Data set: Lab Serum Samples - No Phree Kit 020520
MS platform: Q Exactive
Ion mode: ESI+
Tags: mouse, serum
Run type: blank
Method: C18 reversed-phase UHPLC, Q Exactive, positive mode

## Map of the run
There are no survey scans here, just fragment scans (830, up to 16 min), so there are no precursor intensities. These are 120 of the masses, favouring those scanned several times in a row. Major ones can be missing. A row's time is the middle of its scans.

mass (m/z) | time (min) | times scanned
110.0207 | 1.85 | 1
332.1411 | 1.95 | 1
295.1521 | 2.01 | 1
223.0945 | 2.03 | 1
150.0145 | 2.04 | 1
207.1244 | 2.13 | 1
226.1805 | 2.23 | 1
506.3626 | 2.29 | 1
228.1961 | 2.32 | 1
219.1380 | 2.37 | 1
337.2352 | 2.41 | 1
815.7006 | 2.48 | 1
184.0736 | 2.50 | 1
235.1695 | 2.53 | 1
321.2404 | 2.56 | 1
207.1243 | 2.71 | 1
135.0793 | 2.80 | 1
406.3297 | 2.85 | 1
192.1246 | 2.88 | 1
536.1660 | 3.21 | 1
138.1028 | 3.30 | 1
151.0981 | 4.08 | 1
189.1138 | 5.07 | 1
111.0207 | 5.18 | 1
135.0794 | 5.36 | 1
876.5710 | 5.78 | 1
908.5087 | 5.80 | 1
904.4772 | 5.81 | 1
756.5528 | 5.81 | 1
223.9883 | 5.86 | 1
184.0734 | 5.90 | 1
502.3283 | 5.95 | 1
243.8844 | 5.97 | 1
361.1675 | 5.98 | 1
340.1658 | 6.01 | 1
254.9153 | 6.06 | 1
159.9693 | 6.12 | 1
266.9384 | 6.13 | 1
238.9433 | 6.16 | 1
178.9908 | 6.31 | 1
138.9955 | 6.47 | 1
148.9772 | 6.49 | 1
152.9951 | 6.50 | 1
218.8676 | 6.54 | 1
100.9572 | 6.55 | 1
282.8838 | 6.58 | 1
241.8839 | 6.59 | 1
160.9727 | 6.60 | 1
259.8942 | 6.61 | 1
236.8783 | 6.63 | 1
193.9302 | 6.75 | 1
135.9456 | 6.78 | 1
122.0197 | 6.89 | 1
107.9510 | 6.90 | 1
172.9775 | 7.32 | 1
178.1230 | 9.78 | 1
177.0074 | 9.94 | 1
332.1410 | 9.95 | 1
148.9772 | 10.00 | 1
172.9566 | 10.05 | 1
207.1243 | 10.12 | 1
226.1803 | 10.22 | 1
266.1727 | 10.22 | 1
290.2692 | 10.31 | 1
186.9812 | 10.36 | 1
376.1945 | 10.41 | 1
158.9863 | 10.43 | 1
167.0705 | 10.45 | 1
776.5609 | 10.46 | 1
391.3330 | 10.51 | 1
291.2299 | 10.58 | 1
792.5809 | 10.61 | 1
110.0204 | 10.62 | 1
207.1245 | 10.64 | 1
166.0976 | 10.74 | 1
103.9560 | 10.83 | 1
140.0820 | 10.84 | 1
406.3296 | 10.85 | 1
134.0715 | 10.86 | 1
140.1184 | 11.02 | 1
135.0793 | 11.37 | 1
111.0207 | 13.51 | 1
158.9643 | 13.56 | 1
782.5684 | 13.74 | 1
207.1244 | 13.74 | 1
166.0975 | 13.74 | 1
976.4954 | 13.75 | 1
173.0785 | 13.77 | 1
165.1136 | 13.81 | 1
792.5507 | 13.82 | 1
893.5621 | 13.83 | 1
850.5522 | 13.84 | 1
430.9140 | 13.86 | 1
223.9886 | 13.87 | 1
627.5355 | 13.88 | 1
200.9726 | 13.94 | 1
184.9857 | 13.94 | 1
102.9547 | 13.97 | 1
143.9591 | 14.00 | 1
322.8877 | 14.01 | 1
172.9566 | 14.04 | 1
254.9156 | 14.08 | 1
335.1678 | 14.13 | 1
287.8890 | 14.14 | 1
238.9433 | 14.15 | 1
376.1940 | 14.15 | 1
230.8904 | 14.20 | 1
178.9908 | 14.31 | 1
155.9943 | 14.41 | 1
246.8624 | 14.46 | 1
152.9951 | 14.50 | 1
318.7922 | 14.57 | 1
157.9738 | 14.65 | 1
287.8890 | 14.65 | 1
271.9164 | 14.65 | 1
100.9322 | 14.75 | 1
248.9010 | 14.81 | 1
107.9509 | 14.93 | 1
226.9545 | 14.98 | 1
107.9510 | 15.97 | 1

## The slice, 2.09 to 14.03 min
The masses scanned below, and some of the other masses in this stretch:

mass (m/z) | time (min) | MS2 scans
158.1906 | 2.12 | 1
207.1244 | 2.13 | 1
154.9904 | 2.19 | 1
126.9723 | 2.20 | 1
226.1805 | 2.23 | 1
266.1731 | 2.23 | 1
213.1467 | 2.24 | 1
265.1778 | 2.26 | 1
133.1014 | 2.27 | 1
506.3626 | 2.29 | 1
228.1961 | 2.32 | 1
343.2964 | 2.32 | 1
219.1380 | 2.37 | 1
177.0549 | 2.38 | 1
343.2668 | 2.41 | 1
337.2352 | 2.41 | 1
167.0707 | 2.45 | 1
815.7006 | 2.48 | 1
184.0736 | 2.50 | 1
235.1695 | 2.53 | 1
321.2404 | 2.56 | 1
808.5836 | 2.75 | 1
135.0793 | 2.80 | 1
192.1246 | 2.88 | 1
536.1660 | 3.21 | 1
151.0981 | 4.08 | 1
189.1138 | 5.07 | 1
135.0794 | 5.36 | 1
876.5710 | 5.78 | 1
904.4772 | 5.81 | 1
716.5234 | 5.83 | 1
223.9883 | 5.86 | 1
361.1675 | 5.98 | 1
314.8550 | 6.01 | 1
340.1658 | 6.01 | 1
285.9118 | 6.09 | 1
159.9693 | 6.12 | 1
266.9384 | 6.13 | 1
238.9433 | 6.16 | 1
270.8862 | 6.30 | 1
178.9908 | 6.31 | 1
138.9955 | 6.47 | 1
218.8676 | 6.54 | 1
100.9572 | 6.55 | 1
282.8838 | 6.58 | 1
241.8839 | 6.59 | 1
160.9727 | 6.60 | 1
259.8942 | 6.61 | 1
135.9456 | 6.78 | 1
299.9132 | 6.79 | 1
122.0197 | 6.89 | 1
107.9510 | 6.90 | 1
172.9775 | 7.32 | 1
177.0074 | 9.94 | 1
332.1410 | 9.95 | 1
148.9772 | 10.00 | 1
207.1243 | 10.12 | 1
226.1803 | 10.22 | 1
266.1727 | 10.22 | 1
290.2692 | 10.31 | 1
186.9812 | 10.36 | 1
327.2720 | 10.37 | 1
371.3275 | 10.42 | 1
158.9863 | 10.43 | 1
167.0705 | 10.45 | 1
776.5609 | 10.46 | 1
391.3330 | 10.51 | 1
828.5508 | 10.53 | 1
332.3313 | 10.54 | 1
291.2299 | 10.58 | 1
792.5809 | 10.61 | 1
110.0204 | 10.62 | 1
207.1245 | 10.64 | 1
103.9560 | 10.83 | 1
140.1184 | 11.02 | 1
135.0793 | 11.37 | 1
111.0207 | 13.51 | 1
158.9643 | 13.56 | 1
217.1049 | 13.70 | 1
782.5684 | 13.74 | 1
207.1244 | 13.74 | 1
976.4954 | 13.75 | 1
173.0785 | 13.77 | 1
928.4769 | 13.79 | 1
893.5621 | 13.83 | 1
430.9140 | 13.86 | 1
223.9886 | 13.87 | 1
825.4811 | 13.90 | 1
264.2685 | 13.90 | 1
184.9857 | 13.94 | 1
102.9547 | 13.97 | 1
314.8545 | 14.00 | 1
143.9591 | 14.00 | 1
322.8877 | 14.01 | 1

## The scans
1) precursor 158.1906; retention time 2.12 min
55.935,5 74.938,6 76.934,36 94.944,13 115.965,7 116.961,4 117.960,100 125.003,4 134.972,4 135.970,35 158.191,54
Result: Best ion formula, uncertain: C10H24N+. Some main peaks are unassigned, so the spectrum may be mixed.

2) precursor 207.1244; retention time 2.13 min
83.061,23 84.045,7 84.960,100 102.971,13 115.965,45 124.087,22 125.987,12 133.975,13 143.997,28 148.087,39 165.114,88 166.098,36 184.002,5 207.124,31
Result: The ion is C10H15N4O+.

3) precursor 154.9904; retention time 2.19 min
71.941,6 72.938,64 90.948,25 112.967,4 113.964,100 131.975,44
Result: Reads as inorganic or metal-containing ion.

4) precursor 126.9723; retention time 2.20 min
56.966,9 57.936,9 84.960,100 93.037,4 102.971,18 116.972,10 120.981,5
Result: Reads as inorganic or metal-containing ion.

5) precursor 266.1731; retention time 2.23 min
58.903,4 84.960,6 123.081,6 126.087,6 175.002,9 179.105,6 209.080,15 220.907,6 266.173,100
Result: Reads as inorganic or metal-containing ion. This scan alone may not settle the call.

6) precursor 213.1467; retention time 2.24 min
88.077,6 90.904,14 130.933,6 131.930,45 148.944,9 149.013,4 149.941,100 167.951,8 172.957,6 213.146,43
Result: Reads as inorganic or metal-containing ion.

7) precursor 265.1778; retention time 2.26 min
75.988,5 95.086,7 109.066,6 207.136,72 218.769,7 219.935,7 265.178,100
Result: Best ion formula, uncertain: C14H26NaO3+.
Peak assignments: 95.086 C7H11+ | 109.066 C7H9O+ | 207.136 C11H20NaO2+ (loss of C3H6O) | 265.178 C14H26NaO3+ precursor

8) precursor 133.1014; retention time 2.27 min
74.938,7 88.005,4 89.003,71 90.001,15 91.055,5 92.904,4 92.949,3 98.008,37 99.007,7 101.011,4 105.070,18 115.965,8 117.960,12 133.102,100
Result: Best ion formula, uncertain: C10H13+. Some main peaks are unassigned, so the spectrum may be mixed.

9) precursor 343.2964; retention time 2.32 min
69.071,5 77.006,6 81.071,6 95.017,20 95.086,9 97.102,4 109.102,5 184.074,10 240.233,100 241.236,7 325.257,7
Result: The ion is C19H39N2O3+.

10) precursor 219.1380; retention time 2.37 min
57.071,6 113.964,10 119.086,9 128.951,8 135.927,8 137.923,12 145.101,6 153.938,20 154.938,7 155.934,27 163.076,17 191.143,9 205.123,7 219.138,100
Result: Best ion formula, uncertain: C14H19O2+. This spectrum alone may not be enough to confirm it.

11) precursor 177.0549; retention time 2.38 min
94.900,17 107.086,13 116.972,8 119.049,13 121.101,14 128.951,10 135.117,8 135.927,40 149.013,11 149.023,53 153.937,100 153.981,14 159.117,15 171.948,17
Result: Best ion formula, uncertain: C10H9O3+. Some main peaks are unassigned, so the spectrum may be mixed.

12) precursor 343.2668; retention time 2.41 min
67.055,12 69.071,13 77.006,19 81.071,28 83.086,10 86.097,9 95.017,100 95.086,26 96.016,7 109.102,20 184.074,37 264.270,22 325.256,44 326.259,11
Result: Low-mass fragments fit 109.102 C8H13+, 95.086 C7H11+, 86.097 C5H12N+, 83.086 C6H11+, 81.071 C6H9+, 67.055 C5H7+. Formula: undetermined. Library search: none.

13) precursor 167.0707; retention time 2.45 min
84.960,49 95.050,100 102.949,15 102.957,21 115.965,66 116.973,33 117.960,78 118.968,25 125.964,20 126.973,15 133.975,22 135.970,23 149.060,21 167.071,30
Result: The ion is C9H11O3+. May be an in-source fragment. Some main peaks are unassigned, so the spectrum may be mixed.

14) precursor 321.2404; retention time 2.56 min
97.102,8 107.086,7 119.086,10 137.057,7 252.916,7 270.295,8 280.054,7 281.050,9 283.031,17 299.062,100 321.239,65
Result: Reads as siloxane background ion.

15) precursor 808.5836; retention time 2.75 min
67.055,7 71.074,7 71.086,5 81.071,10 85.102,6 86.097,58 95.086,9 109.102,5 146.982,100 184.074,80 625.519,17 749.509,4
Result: Best ion formula, uncertain: C44H84NNaO8P+.
Peak assignments: 67.055 C5H7+ | 71.086 C5H11+ | 81.071 C6H9+ | 85.102 C6H13+ | 86.097 C5H12N+ | 95.086 C7H11+ | 109.102 C8H13+ | 146.982 C2H5NaO4P+

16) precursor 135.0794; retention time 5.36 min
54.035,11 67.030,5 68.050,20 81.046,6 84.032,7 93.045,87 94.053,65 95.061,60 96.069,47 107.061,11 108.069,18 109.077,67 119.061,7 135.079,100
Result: Losses from the precursor: HCN to 108.069. Low-mass fragments fit 119.061 C7H7N2+, 107.061 C6H7N2+, 95.061 C5H7N2+, 93.045 C5H5N2+, 81.046 C4H5N2+, 68.050 C4H6N+, 67.030 C3H3N2+. Formula: undetermined. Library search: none.

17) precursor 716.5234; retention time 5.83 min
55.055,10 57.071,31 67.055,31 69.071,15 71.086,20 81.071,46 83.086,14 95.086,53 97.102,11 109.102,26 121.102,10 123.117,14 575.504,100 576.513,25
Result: The ion is C39H75NO8P+. Class: Glycerophospholipids.
Peak assignments: 55.055 C4H7+ | 57.071 C4H9+ | 67.055 C5H7+ | 69.071 C5H9+ | 71.086 C5H11+ | 81.071 C6H9+ | 83.086 C6H11+ | 95.086 C7H11+ | 97.102 C7H13+ | 109.102 C8H13+ | 121.102 C9H13+ | 123.117 C9H15+ | 576.513 C33H71NO4P+

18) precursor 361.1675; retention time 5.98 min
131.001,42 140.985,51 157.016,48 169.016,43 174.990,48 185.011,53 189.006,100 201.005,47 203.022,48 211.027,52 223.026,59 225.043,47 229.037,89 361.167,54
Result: Reads as metal adduct ion.

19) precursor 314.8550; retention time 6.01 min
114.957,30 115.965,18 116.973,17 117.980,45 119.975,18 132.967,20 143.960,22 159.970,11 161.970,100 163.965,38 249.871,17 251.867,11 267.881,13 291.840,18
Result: Reads as inorganic or metal-containing ion.

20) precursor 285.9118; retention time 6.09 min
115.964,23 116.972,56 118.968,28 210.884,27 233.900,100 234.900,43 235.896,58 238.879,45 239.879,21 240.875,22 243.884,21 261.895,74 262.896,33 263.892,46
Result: Reads as inorganic or metal-containing ion.

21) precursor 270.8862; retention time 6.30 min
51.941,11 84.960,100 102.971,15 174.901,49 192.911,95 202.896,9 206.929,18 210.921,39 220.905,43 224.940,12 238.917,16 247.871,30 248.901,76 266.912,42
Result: Reads as inorganic or metal-containing ion.

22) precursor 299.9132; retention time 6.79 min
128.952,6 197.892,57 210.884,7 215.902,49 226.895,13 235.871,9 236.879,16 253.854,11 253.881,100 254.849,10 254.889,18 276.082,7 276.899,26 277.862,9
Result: Reads as inorganic or metal-containing ion.

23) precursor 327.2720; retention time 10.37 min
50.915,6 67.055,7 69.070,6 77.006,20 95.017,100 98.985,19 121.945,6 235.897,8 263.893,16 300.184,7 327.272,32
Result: Low-mass fragments fit 69.070 C5H9+, 67.055 C5H7+. Formula: undetermined. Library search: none.

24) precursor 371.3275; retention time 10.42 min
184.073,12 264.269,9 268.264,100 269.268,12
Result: The ion is C21H43N2O3+.

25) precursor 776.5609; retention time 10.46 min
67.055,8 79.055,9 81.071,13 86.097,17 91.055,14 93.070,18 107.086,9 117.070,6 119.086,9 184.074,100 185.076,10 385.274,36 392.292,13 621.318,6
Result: Best ion formula, uncertain: C45H79NO7P+. Class: Glycerophospholipids.
Peak assignments: 67.055 C5H7+ | 79.055 C6H7+ | 81.071 C6H9+ | 86.097 C5H12N+ | 91.055 C7H7+ | 93.070 C7H9+ | 107.086 C8H11+ | 117.070 C9H9+ | 119.086 C9H11+ | 184.074 C5H15NO4P+ | 385.274 C18H42O6P+

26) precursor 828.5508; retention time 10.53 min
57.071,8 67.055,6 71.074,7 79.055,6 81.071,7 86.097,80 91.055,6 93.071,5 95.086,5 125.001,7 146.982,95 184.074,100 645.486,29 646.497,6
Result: Best ion formula, uncertain: C46H80NNaO8P+. Class: Glycerophospholipids.
Peak assignments: 57.071 C4H9+ | 67.055 C5H7+ | 79.055 C6H7+ | 81.071 C6H9+ | 86.097 C5H12N+ | 91.055 C7H7+ | 93.071 C7H9+ | 95.086 C7H11+ | 146.982 C2H5NaO4P+ | 645.486 C34H71NaO7P+

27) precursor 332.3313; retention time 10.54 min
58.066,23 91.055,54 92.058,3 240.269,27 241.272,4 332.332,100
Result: Tentatively Benzyl-dimethyl-tetradecylammonium, CCCCCCCCCCCCCC[N+](C)(C)Cc1ccccc1 or a related isomer (C23H42N, [M]+). This spectrum alone may not be enough to confirm it.
Peak assignments: 58.066 C3H8N+ | 91.055 C7H7+ | 332.332 C23H42N+ precursor

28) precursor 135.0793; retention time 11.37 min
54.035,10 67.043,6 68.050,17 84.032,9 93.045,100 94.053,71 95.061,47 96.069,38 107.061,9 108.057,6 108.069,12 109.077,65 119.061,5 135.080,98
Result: Losses from the precursor: HCN to 108.069. Low-mass fragments fit 119.061 C7H7N2+, 108.057 C5H6N3+, 107.061 C6H7N2+, 95.061 C5H7N2+, 93.045 C5H5N2+, 68.050 C4H6N+. Formula: undetermined. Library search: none.

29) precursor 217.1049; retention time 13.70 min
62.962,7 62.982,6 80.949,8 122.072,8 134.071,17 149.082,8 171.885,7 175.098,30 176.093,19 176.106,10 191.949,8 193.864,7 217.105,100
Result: Low-mass fragments fit 149.082 C6H13O4+, 122.072 C6H8N3+. Formula: undetermined. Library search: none.

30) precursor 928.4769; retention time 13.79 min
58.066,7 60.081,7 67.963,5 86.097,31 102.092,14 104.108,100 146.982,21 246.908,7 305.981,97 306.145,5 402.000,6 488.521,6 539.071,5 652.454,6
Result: Low-mass fragments fit 104.108 C5H14NO+, 102.092 C5H12NO+, 86.097 C5H12N+, 60.081 C3H10N+, 58.066 C3H8N+. Formula: undetermined. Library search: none.

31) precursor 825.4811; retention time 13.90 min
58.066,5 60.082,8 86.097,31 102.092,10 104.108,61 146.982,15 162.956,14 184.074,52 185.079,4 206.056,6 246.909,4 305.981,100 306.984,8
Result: Low-mass fragments fit 104.108 C5H14NO+, 102.092 C5H12NO+, 86.097 C5H12N+. Formula: undetermined. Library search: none.

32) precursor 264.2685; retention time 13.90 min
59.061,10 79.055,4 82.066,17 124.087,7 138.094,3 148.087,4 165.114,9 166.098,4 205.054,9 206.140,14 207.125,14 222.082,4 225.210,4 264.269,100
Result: Low-mass fragments fit 82.066 C5H8N+, 79.055 C6H7+, 59.061 C2H7N2+. Formula: undetermined. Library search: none.

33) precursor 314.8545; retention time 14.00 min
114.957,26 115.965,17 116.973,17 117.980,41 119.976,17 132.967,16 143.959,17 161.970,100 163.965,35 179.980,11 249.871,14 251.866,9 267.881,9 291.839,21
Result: Reads as inorganic or metal-containing ion.

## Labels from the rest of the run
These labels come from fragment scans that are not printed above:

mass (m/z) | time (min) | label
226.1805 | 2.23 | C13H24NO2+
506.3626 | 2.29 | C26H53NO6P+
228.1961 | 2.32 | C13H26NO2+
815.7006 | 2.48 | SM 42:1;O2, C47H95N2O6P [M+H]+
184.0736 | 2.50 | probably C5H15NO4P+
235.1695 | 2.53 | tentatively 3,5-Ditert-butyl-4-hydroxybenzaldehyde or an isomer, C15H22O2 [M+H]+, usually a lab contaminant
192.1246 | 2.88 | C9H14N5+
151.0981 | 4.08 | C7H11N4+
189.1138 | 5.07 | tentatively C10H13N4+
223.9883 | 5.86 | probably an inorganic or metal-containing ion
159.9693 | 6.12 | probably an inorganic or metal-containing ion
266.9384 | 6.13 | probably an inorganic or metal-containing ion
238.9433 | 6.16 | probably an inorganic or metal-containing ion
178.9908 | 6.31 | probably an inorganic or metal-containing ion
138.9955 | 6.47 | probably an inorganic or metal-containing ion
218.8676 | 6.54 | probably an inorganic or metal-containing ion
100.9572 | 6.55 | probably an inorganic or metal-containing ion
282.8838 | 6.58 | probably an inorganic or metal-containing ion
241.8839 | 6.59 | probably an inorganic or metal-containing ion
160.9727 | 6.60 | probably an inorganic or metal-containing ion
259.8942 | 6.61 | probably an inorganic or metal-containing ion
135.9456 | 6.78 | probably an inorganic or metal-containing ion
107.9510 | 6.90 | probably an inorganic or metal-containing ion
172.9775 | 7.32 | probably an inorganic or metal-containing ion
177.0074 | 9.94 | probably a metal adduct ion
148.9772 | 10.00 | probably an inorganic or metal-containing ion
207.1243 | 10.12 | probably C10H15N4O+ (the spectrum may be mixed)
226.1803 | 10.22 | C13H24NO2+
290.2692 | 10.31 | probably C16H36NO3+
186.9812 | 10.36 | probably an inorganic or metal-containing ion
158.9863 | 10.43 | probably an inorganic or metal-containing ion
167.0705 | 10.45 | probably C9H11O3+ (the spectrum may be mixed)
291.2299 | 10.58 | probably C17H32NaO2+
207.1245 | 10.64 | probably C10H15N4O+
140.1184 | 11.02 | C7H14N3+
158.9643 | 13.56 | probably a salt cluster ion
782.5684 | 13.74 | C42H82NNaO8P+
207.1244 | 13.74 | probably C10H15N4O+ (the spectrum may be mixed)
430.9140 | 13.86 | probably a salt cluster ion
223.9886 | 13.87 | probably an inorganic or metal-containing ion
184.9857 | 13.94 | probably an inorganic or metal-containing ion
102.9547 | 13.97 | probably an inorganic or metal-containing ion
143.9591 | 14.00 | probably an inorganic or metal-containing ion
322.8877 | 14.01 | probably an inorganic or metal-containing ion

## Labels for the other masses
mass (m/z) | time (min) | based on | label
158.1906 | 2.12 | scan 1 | tentatively C10H24N+ (the spectrum may be mixed)
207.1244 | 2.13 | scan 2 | probably C10H15N4O+
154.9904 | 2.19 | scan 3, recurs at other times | probably an inorganic or metal-containing ion (perhaps background, or a peak's tail)
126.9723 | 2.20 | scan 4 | probably an inorganic or metal-containing ion
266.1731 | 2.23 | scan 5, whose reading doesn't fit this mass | not assigned
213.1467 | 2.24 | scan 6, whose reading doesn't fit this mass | not assigned
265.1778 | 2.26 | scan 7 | tentatively C14H26NaO3+
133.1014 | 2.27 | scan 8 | tentatively C10H13+ (the spectrum may be mixed)
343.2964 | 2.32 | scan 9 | probably C19H39N2O3+
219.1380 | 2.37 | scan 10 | tentatively C14H19O2+
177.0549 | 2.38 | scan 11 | tentatively C10H9O3+ (the spectrum may be mixed)
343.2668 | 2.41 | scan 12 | not assigned
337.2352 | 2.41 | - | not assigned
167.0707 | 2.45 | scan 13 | probably C9H11O3+ (the spectrum may be mixed)
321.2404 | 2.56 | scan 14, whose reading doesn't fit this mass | not assigned
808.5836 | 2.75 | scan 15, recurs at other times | tentatively C44H84NNaO8P+ (perhaps background, or a peak's tail)
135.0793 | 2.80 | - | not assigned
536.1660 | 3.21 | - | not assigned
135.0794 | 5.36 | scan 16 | not assigned
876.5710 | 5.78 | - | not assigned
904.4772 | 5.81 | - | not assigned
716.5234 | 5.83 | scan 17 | C39H75NO8P+
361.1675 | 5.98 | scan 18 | probably a metal adduct ion
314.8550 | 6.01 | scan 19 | probably an inorganic or metal-containing ion
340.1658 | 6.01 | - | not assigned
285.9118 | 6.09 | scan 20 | probably an inorganic or metal-containing ion
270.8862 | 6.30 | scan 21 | probably an inorganic or metal-containing ion
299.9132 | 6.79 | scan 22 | probably an inorganic or metal-containing ion
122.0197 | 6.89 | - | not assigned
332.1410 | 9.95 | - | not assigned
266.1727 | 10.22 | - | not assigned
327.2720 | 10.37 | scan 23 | not assigned
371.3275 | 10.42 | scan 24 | probably C21H43N2O3+
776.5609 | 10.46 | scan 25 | tentatively C45H79NO7P+
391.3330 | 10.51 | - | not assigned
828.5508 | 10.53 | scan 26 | tentatively C46H80NNaO8P+
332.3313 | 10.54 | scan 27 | tentatively Benzyl-dimethyl-tetradecylammonium or an isomer, C23H42N [M]+, usually a lab contaminant
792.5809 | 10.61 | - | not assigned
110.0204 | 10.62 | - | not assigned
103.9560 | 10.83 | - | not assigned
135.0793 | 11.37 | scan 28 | not assigned
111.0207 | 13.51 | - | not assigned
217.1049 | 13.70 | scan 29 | not assigned
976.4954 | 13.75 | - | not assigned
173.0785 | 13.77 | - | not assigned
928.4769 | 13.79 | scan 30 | not assigned
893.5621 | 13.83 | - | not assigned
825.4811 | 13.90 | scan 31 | not assigned
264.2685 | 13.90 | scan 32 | not assigned
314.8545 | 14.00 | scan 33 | probably an inorganic or metal-containing ion